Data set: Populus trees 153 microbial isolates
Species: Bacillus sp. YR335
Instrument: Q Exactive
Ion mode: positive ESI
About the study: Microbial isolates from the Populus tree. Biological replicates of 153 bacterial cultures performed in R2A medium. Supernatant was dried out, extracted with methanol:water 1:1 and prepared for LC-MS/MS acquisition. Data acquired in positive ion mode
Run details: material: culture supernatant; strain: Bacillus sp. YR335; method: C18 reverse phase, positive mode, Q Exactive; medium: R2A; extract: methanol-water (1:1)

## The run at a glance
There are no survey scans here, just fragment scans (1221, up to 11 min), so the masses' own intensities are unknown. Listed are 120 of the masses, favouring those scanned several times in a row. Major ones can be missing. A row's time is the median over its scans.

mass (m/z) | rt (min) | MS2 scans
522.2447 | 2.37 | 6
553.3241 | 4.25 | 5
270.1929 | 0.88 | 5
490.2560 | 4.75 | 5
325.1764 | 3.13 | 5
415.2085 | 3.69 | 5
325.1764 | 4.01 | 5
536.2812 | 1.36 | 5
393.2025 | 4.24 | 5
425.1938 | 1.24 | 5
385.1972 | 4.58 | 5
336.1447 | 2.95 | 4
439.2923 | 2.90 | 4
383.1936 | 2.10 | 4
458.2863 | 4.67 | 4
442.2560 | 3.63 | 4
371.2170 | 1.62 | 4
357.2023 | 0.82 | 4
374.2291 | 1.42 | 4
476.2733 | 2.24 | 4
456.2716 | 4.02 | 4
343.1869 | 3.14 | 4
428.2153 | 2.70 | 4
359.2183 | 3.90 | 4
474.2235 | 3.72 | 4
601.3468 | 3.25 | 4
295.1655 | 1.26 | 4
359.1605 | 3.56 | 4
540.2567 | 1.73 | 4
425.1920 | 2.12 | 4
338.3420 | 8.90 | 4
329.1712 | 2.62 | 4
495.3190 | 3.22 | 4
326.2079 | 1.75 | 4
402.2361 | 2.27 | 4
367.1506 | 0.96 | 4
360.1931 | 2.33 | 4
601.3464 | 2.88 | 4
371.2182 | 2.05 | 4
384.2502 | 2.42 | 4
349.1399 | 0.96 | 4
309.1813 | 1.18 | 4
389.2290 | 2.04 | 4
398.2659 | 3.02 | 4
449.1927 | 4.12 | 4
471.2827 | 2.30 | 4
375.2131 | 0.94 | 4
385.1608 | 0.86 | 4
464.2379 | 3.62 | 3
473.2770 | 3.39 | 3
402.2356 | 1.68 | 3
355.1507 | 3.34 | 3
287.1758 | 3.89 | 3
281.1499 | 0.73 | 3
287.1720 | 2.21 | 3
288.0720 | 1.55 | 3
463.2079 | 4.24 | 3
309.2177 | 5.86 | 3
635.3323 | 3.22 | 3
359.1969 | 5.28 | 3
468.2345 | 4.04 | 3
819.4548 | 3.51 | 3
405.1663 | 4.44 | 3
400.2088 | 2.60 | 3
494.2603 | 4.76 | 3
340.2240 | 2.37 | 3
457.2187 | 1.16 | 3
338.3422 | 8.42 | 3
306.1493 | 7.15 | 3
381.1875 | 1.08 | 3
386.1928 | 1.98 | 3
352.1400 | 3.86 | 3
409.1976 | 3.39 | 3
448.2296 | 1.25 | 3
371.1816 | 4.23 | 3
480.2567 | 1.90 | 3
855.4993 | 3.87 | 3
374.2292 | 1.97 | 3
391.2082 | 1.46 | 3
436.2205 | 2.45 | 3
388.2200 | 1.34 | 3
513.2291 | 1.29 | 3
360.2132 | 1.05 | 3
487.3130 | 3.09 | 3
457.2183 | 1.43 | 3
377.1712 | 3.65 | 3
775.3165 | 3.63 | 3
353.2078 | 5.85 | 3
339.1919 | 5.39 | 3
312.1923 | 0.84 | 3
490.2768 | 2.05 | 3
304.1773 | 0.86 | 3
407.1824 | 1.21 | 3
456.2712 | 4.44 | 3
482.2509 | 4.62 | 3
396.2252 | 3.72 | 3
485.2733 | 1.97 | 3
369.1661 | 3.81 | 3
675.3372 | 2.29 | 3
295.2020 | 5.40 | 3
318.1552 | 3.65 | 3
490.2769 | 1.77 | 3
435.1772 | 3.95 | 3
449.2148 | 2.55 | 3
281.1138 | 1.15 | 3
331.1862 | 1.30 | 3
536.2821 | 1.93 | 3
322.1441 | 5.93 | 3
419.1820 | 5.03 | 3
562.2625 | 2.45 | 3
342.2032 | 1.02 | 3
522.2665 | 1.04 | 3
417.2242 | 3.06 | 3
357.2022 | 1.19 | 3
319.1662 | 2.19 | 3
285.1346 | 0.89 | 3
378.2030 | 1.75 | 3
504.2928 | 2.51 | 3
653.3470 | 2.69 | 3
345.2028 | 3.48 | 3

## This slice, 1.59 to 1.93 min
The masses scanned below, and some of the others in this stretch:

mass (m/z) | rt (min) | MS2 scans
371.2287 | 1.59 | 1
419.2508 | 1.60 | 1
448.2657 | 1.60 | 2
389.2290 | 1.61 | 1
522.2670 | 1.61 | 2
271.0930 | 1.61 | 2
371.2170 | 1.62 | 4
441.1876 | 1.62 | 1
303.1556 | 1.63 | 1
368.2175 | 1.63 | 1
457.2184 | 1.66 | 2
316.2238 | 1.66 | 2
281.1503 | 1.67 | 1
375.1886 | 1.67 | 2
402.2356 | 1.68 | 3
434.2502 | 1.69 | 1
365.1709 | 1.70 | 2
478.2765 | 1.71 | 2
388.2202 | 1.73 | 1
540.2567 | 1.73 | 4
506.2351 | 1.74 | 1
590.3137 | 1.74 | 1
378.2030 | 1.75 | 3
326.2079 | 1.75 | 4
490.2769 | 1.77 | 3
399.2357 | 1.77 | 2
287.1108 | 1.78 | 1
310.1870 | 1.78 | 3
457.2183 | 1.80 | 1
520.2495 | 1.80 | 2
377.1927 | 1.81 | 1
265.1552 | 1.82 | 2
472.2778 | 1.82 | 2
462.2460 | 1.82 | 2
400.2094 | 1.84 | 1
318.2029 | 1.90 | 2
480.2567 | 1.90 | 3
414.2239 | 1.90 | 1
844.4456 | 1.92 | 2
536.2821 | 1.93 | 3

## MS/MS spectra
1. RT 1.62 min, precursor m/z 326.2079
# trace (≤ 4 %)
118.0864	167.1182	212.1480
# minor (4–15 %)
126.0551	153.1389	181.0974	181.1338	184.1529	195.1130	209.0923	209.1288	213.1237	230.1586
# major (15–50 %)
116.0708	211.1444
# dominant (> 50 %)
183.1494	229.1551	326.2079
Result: Likely formula C16H27N3O4 ([M+H]+, ion C16H28N3O4+). Class: Polypeptides.
Candidates for C16H27N3O4 [M+H]+, with the chance of each:
  Pro-Ile-Pro, CCC(C)C(NC(=O)C1CCCN1)C(=O)N1CCCC1C(=O)O, p=20%
  Pro-Pro-Ile, CCC(C)C(NC(=O)C1CCCN1C(=O)C1CCCN1)C(=O)O, p=11%
  Pro-Leu-Pro, CC(C)CC(NC(=O)C1CCCN1)C(=O)N1CCCC1C(=O)O, p=8%
  Pro-Pro-Leu, CC(C)CC(NC(=O)C1CCCN1C(=O)C1CCCN1)C(=O)O, p=5%
  not listed, p=56%
Peak formulas, by exact mass:
  326.2079 = C16H28N3O4+ (precursor)
  229.1551 = C11H21N2O3+ loss of C5H7NO
  213.1237 = C10H17N2O3+
  211.1444 = C11H19N2O2+
  209.1288 = C11H17N2O2+
  209.0923 = C10H13N2O3+
  195.1130 = C10H15N2O2+
  183.1494 = C10H19N2O+
  181.1338 = C10H17N2O+
  181.0974 = C9H13N2O2+
  153.1389 = C9H17N2+
  126.0551 = C6H8NO2+
  116.0708 = C5H10NO2+

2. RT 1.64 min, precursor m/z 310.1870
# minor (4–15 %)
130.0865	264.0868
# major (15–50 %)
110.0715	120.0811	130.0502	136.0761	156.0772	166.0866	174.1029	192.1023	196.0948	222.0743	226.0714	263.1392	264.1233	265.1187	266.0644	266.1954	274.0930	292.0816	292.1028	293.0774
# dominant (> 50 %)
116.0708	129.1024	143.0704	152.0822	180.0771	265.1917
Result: By mass alone: 174.1029 C10H12N3+, 156.0772 C6H10N3O2+, 152.0822 C7H10N3O+, 130.0865 C6H12NO2+, 116.0708 C5H10NO2+, 110.0715 C5H8N3+. Commonly read as 110.0715 (histidine immonium), though other structures fit.

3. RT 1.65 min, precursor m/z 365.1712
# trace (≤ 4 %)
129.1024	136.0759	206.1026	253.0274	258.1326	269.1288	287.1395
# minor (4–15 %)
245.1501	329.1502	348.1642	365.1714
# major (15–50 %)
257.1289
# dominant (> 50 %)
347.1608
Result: Likely formula C18H24N2O6 ([M+H]+, ion C18H25N2O6+).
Peak formulas, by exact mass:
  365.1714 = C18H25N2O6+ (precursor)
  347.1608 = C18H23N2O5+ loss of H2O
  329.1502 = C18H21N2O4+ loss of 2 H2O
  257.1289 = C15H17N2O2+
  245.1501 = C11H21N2O4+

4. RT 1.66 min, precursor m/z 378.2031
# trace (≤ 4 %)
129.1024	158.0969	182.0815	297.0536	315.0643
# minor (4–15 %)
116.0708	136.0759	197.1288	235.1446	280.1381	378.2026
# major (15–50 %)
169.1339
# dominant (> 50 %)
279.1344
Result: [M+H]+ of C19H27N3O5; a weak lead is Val-Pro-Tyr, CC(C)C(N)C(=O)N1CCCC1C(=O)NC(Cc1ccc(O)cc1)C(=O)O or something close to it. Class: Carboxylic acids and derivatives.
Peak formulas, by exact mass:
  378.2026 = C19H28N3O5+ (precursor)
  279.1344 = C14H19N2O4+ loss of C5H9NO
  235.1446 = C13H19N2O2+
  197.1288 = C10H17N2O2+
  169.1339 = C9H17N2O+
  136.0759 = C8H10NO+
  116.0708 = C5H10NO2+

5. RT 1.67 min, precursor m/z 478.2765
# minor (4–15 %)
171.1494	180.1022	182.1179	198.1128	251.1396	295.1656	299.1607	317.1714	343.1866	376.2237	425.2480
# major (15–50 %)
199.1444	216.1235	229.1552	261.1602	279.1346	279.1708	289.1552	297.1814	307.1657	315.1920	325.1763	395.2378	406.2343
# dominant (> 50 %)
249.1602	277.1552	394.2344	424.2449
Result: Likely formula C21H39N3O9 ([M+H]+, ion C21H40N3O9+).
Candidates for C21H39N3O9 [M+H]+, with the chance of each:
  CC(C)C(NC(=O)C(NC(=O)C(NCC(=O)C(O)C(O)C(O)CO)C(C)C)C(C)C)C(=O)O (in silico), p=12%
  not listed, p=88%
Peak formulas, by exact mass:
  424.2449 = C21H34N3O6+ loss of 3 H2O
  406.2343 = C21H32N3O5+
  394.2344 = C20H32N3O5+
  376.2237 = C20H30N3O4+
  343.1866 = C16H27N2O6+
  317.1714 = C14H25N2O6+
  315.1920 = C15H27N2O5+
  299.1607 = C14H23N2O5+
  297.1814 = C15H25N2O4+
  261.1602 = C15H21N2O2+
  251.1396 = C13H19N2O3+
  249.1602 = C14H21N2O2+
  229.1552 = C11H21N2O3+
  216.1235 = C10H18NO4+
  199.1444 = C10H19N2O2+
  198.1128 = C10H16NO3+
  182.1179 = C10H16NO2+
  180.1022 = C10H14NO2+
  171.1494 = C9H19N2O+

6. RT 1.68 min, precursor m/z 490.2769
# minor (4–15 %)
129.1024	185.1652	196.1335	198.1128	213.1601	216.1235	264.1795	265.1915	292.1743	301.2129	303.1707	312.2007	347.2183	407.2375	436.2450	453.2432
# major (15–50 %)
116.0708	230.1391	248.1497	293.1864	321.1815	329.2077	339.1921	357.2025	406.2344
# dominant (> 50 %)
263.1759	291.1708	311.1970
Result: Likely formula C22H39N3O9 ([M+H]+, ion C22H40N3O9+). This scan alone may not settle the call.
Peak formulas, by exact mass:
  436.2450 = C22H34N3O6+ loss of 3 H2O
  406.2344 = C21H32N3O5+
  357.2025 = C17H29N2O6+
  347.2183 = C16H31N2O6+
  339.1921 = C17H27N2O5+
  329.2077 = C16H29N2O5+
  311.1970 = C16H27N2O4+
  301.2129 = C15H29N2O4+
  293.1864 = C16H25N2O3+
  265.1915 = C15H25N2O2+
  263.1759 = C15H23N2O2+
  248.1497 = C11H22NO5+
  230.1391 = C11H20NO4+
  216.1235 = C10H18NO4+
  213.1601 = C11H21N2O2+
  198.1128 = C10H16NO3+
  196.1335 = C11H18NO2+
  185.1652 = C10H21N2O+
  116.0708 = C5H10NO2+

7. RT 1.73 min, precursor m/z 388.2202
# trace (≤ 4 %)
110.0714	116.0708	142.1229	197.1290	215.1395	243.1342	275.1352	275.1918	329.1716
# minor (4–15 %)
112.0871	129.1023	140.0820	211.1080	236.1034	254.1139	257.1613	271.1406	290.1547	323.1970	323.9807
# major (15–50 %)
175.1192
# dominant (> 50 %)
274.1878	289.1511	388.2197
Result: Likely formula C16H29N5O6 ([M+H]+, ion C16H30N5O6+).
Peak formulas, by exact mass:
  388.2197 = C16H30N5O6+ (precursor)
  289.1511 = C11H21N4O5+ loss of C5H9NO
  274.1878 = C11H24N5O3+
  271.1406 = C11H19N4O4+
  257.1613 = C11H21N4O3+
  254.1139 = C11H16N3O4+
  211.1080 = C10H15N2O3+
  175.1192 = C6H15N4O2+
  140.0820 = C6H10N3O+
  112.0871 = C5H10N3+

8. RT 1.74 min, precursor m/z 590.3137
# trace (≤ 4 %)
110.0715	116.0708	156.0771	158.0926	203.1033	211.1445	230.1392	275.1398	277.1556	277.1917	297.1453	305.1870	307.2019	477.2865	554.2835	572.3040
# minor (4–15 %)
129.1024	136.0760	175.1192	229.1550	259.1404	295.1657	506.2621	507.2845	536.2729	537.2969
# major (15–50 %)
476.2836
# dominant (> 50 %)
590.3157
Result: Losses from the precursor: H2O to 572.3040. By mass alone: 158.0926 C6H12N3O2+, 156.0771 C6H10N3O2+, 136.0760 C8H10NO+, 116.0708 C5H10NO2+, 110.0715 C5H8N3+. Commonly read as 136.0760 (tyrosine immonium), though other structures fit.

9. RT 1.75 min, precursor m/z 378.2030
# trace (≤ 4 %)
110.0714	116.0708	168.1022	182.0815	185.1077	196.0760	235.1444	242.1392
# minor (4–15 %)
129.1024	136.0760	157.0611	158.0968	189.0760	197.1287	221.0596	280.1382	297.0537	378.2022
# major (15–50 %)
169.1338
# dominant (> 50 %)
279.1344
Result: [M+H]+ of C19H27N3O5; a weak lead is Val-Pro-Tyr, CC(C)C(N)C(=O)N1CCCC1C(=O)NC(Cc1ccc(O)cc1)C(=O)O or something close to it. Class: Carboxylic acids and derivatives.
Peak formulas, by exact mass:
  378.2022 = C19H28N3O5+ (precursor)
  279.1344 = C14H19N2O4+ loss of C5H9NO
  197.1287 = C10H17N2O2+
  189.0760 = C8H13O5+
  169.1338 = C9H17N2O+
  158.0968 = C11H12N+
  157.0611 = C6H9N2O3+
  136.0760 = C8H10NO+

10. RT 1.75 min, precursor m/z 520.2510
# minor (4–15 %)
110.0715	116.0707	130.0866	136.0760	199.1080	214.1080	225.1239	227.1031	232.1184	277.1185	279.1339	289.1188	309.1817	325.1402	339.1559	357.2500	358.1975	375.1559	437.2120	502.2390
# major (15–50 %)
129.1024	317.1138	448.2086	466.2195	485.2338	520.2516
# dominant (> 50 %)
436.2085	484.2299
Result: Tentative composition C22H38N3O11+.
Peak formulas, by exact mass:
  520.2516 = C22H38N3O11+ (precursor)
  502.2390 = C22H36N3O10+ loss of H2O
  484.2299 = C22H34N3O9+ loss of 2 H2O
  466.2195 = C22H32N3O8+ loss of 3 H2O
  448.2086 = C22H30N3O7+
  436.2085 = C21H30N3O7+
  375.1559 = C19H23N2O6+
  358.1975 = C16H28N3O6+
  339.1559 = C16H23N2O6+
  325.1402 = C15H21N2O6+
  309.1817 = C16H25N2O4+
  279.1339 = C14H19N2O4+
  277.1185 = C14H17N2O4+
  232.1184 = C10H18NO5+
  227.1031 = C10H15N2O4+
  225.1239 = C11H17N2O3+
  214.1080 = C10H16NO4+
  199.1080 = C9H15N2O3+
  136.0760 = C8H10NO+
  130.0866 = C6H12NO2+
  116.0707 = C5H10NO2+
  110.0715 = C5H8N3+

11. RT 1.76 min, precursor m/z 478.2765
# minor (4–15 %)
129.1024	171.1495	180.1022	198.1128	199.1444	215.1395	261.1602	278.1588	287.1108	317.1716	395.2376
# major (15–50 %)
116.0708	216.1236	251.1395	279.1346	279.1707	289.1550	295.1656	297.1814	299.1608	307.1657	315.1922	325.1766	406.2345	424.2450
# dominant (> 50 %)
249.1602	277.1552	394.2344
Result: Likely formula C21H39N3O9 ([M+H]+, ion C21H40N3O9+).
Candidates for C21H39N3O9 [M+H]+, with the chance of each:
  CC(C)C(NC(=O)C(NC(=O)C(NCC(=O)C(O)C(O)C(O)CO)C(C)C)C(C)C)C(=O)O (in silico), p=12%
  not listed, p=88%
Peak formulas, by exact mass:
  424.2450 = C21H34N3O6+ loss of 3 H2O
  406.2345 = C21H32N3O5+
  394.2344 = C20H32N3O5+
  317.1716 = C14H25N2O6+
  315.1922 = C15H27N2O5+
  299.1608 = C14H23N2O5+
  297.1814 = C15H25N2O4+
  261.1602 = C15H21N2O2+
  251.1395 = C13H19N2O3+
  249.1602 = C14H21N2O2+
  216.1236 = C10H18NO4+
  215.1395 = C10H19N2O3+
  199.1444 = C10H19N2O2+
  198.1128 = C10H16NO3+
  180.1022 = C10H14NO2+
  171.1495 = C9H19N2O+
  116.0708 = C5H10NO2+

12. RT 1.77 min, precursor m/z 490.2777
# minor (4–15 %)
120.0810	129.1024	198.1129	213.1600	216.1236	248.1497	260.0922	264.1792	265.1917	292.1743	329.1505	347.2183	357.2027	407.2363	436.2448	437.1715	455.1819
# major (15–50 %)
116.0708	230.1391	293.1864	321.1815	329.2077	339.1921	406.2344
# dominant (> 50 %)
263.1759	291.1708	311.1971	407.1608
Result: By mass alone: 116.0708 C5H10NO2+.

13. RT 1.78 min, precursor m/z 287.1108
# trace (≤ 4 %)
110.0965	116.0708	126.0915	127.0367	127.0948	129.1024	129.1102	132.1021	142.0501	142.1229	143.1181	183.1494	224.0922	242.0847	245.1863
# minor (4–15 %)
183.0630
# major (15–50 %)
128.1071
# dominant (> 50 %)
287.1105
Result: By mass alone: 128.1071 C7H14NO+, 126.0915 C7H12NO+, 116.0708 C5H10NO2+.

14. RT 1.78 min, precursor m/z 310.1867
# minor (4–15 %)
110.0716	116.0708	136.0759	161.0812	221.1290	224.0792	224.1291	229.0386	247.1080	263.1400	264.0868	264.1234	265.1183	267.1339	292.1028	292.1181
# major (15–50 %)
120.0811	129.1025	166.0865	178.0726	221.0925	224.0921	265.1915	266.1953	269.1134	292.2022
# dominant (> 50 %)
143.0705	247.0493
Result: By mass alone: 161.0812 C7H13O4+, 116.0708 C5H10NO2+, 110.0716 C5H8N3+.

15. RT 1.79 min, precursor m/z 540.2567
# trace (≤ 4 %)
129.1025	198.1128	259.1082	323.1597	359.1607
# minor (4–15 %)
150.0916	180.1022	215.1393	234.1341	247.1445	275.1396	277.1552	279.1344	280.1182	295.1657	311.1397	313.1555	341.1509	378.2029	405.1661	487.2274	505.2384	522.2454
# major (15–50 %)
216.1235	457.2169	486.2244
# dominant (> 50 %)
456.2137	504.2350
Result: Tentative composition C25H38N3O10+.
Peak formulas, by exact mass:
  522.2454 = C25H36N3O9+ loss of H2O
  504.2350 = C25H34N3O8+ loss of 2 H2O
  486.2244 = C25H32N3O7+ loss of 3 H2O
  456.2137 = C24H30N3O6+
  405.1661 = C20H25N2O7+
  378.2029 = C19H28N3O5+
  313.1555 = C18H21N2O3+
  295.1657 = C15H23N2O4+
  280.1182 = C14H18NO5+
  279.1344 = C14H19N2O4+
  277.1552 = C15H21N2O3+
  275.1396 = C15H19N2O3+
  247.1445 = C14H19N2O2+
  234.1341 = C10H20NO5+
  216.1235 = C10H18NO4+
  215.1393 = C10H19N2O3+
  180.1022 = C10H14NO2+
  150.0916 = C9H12NO+

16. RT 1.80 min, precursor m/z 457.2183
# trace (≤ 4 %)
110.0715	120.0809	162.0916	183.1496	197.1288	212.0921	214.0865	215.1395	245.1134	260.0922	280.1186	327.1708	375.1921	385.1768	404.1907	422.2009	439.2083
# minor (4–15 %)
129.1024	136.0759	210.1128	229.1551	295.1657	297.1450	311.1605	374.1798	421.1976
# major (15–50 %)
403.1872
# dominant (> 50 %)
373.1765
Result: Tentative composition C21H33N2O9+. This scan alone may not settle the call.
Peak formulas, by exact mass:
  421.1976 = C21H29N2O7+ loss of 2 H2O
  403.1872 = C21H27N2O6+ loss of 3 H2O
  373.1765 = C20H25N2O5+
  311.1605 = C15H23N2O5+
  297.1450 = C14H21N2O5+
  295.1657 = C15H23N2O4+
  229.1551 = C11H21N2O3+
  210.1128 = C11H16NO3+
  136.0759 = C8H10NO+

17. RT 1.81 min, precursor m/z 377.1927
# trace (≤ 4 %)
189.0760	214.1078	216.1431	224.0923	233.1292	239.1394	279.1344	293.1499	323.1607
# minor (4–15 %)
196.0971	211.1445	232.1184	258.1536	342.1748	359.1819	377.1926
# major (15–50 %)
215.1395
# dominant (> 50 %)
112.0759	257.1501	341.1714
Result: Likely formula C16H28N2O8 ([M+H]+, ion C16H29N2O8+).
Peak formulas, by exact mass:
  377.1926 = C16H29N2O8+ (precursor)
  359.1819 = C16H27N2O7+ loss of H2O
  341.1714 = C16H25N2O6+ loss of 2 H2O
  257.1501 = C12H21N2O4+
  232.1184 = C10H18NO5+
  215.1395 = C10H19N2O3+
  211.1445 = C11H19N2O2+
  196.0971 = C10H14NO3+
  112.0759 = C6H10NO+

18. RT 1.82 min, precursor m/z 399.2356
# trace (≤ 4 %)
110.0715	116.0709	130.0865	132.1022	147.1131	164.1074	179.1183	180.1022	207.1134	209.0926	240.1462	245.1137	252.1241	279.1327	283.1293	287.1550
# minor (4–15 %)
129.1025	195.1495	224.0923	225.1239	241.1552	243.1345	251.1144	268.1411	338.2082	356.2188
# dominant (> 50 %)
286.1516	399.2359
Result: Tentative composition C17H31N6O5+.
Peak formulas, by exact mass:
  399.2359 = C17H31N6O5+ (precursor)
  286.1516 = C11H20N5O4+
  268.1411 = C11H18N5O3+
  251.1144 = C11H15N4O3+
  245.1137 = C10H17N2O5+
  243.1345 = C11H19N2O4+
  241.1552 = C12H21N2O3+
  240.1462 = C10H18N5O2+
  225.1239 = C11H17N2O3+
  224.0923 = C11H14NO4+
  209.0926 = C10H13N2O3+
  207.1134 = C11H15N2O2+
  195.1495 = C11H19N2O+
  180.1022 = C10H14NO2+
  179.1183 = C10H15N2O+
  164.1074 = C10H14NO+
  147.1131 = C6H15N2O2+
  132.1022 = C6H14NO2+
  130.0865 = C6H12NO2+
  116.0709 = C5H10NO2+
  110.0715 = C5H8N3+

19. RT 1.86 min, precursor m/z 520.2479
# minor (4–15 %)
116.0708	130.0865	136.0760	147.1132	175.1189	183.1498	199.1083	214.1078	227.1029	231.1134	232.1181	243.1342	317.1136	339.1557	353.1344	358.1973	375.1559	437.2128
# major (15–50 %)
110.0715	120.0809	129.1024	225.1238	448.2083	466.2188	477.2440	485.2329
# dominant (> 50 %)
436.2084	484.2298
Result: Tentative composition C22H38N3O11+.
Peak formulas, by exact mass:
  484.2298 = C22H34N3O9+ loss of 2 H2O
  477.2440 = C21H37N2O10+ loss of HNCO
  466.2188 = C22H32N3O8+ loss of 3 H2O
  448.2083 = C22H30N3O7+
  436.2084 = C21H30N3O7+
  375.1559 = C19H23N2O6+
  358.1973 = C16H28N3O6+
  339.1557 = C16H23N2O6+
  243.1342 = C11H19N2O4+
  232.1181 = C10H18NO5+
  231.1134 = C13H15N2O2+
  227.1029 = C10H15N2O4+
  225.1238 = C11H17N2O3+
  214.1078 = C10H16NO4+
  199.1083 = C9H15N2O3+
  183.1498 = C10H19N2O+
  147.1132 = C6H15N2O2+
  136.0760 = C8H10NO+
  130.0865 = C6H12NO2+
  116.0708 = C5H10NO2+
  110.0715 = C5H8N3+

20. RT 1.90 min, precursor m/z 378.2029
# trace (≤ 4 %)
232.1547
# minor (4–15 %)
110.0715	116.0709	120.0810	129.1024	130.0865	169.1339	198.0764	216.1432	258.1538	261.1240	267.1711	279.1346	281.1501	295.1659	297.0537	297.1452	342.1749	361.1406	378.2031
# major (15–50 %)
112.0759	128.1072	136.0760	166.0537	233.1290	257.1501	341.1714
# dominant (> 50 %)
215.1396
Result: [M+H]+ of C19H27N3O5; a weak lead is Tyr-Pro-Val, CC(C)C(NC(=O)C1CCCN1C(=O)C(N)Cc1ccc(O)cc1)C(=O)O or something close to it.
Candidates for C19H27N3O5 [M+H]+, with the chance of each:
  Tyr-Pro-Val, CC(C)C(NC(=O)C1CCCN1C(=O)C(N)Cc1ccc(O)cc1)C(=O)O, p=14%
  not listed, p=86%
Peak formulas, by exact mass:
  378.2031 = C19H28N3O5+ (precursor)
  297.1452 = C14H21N2O5+ loss of C5H7N
  295.1659 = C15H23N2O4+ loss of C4H5NO
  281.1501 = C14H21N2O4+ loss of C5H7NO
  279.1346 = C14H19N2O4+ loss of C5H9NO
  267.1711 = C14H23N2O3+
  261.1240 = C14H17N2O3+
  257.1501 = C12H21N2O4+
  233.1290 = C13H17N2O2+
  215.1396 = C10H19N2O3+
  198.0764 = C9H12NO4+
  169.1339 = C9H17N2O+
  166.0537 = C11H6N2+•
  136.0760 = C8H10NO+
  130.0865 = C6H12NO2+
  128.1072 = C7H14NO+
  116.0709 = C5H10NO2+
  112.0759 = C6H10NO+
  110.0715 = C5H8N3+

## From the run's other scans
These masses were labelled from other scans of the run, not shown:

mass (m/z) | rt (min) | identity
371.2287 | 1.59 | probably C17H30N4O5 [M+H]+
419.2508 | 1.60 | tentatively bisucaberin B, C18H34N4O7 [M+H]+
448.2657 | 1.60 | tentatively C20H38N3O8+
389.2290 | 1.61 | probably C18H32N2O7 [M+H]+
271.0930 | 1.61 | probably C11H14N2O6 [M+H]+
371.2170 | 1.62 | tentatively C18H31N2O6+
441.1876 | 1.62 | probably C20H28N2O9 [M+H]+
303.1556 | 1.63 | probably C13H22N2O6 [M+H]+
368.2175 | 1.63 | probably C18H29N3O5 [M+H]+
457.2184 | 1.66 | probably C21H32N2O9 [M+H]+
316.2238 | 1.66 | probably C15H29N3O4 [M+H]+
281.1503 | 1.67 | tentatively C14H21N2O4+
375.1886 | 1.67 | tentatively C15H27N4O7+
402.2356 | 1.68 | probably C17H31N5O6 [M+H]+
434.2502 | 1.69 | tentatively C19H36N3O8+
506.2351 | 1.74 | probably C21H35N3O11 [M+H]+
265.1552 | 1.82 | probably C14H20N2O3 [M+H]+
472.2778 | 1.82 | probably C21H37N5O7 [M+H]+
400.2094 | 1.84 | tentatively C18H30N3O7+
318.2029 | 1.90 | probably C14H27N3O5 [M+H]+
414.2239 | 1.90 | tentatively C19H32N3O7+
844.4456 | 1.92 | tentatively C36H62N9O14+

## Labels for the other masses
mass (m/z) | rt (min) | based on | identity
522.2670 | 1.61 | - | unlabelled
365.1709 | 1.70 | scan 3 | probably C18H24N2O6 [M+H]+
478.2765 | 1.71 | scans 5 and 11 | probably C21H39N3O9 [M+H]+
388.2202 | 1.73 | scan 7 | probably C16H29N5O6 [M+H]+
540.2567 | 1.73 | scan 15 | tentatively C25H38N3O10+
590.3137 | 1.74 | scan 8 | unlabelled
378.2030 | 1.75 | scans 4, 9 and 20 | tentatively Val-Pro-Tyr or an isomer, C19H27N3O5 [M+H]+
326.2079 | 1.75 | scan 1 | probably C16H27N3O4 [M+H]+
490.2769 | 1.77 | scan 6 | probably C22H39N3O9 [M+H]+
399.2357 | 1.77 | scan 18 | tentatively C17H31N6O5+
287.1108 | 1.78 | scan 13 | unlabelled
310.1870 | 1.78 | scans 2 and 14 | unlabelled
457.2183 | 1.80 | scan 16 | tentatively C21H33N2O9+
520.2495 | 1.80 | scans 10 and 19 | tentatively C22H38N3O11+
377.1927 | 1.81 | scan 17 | probably C16H28N2O8 [M+H]+
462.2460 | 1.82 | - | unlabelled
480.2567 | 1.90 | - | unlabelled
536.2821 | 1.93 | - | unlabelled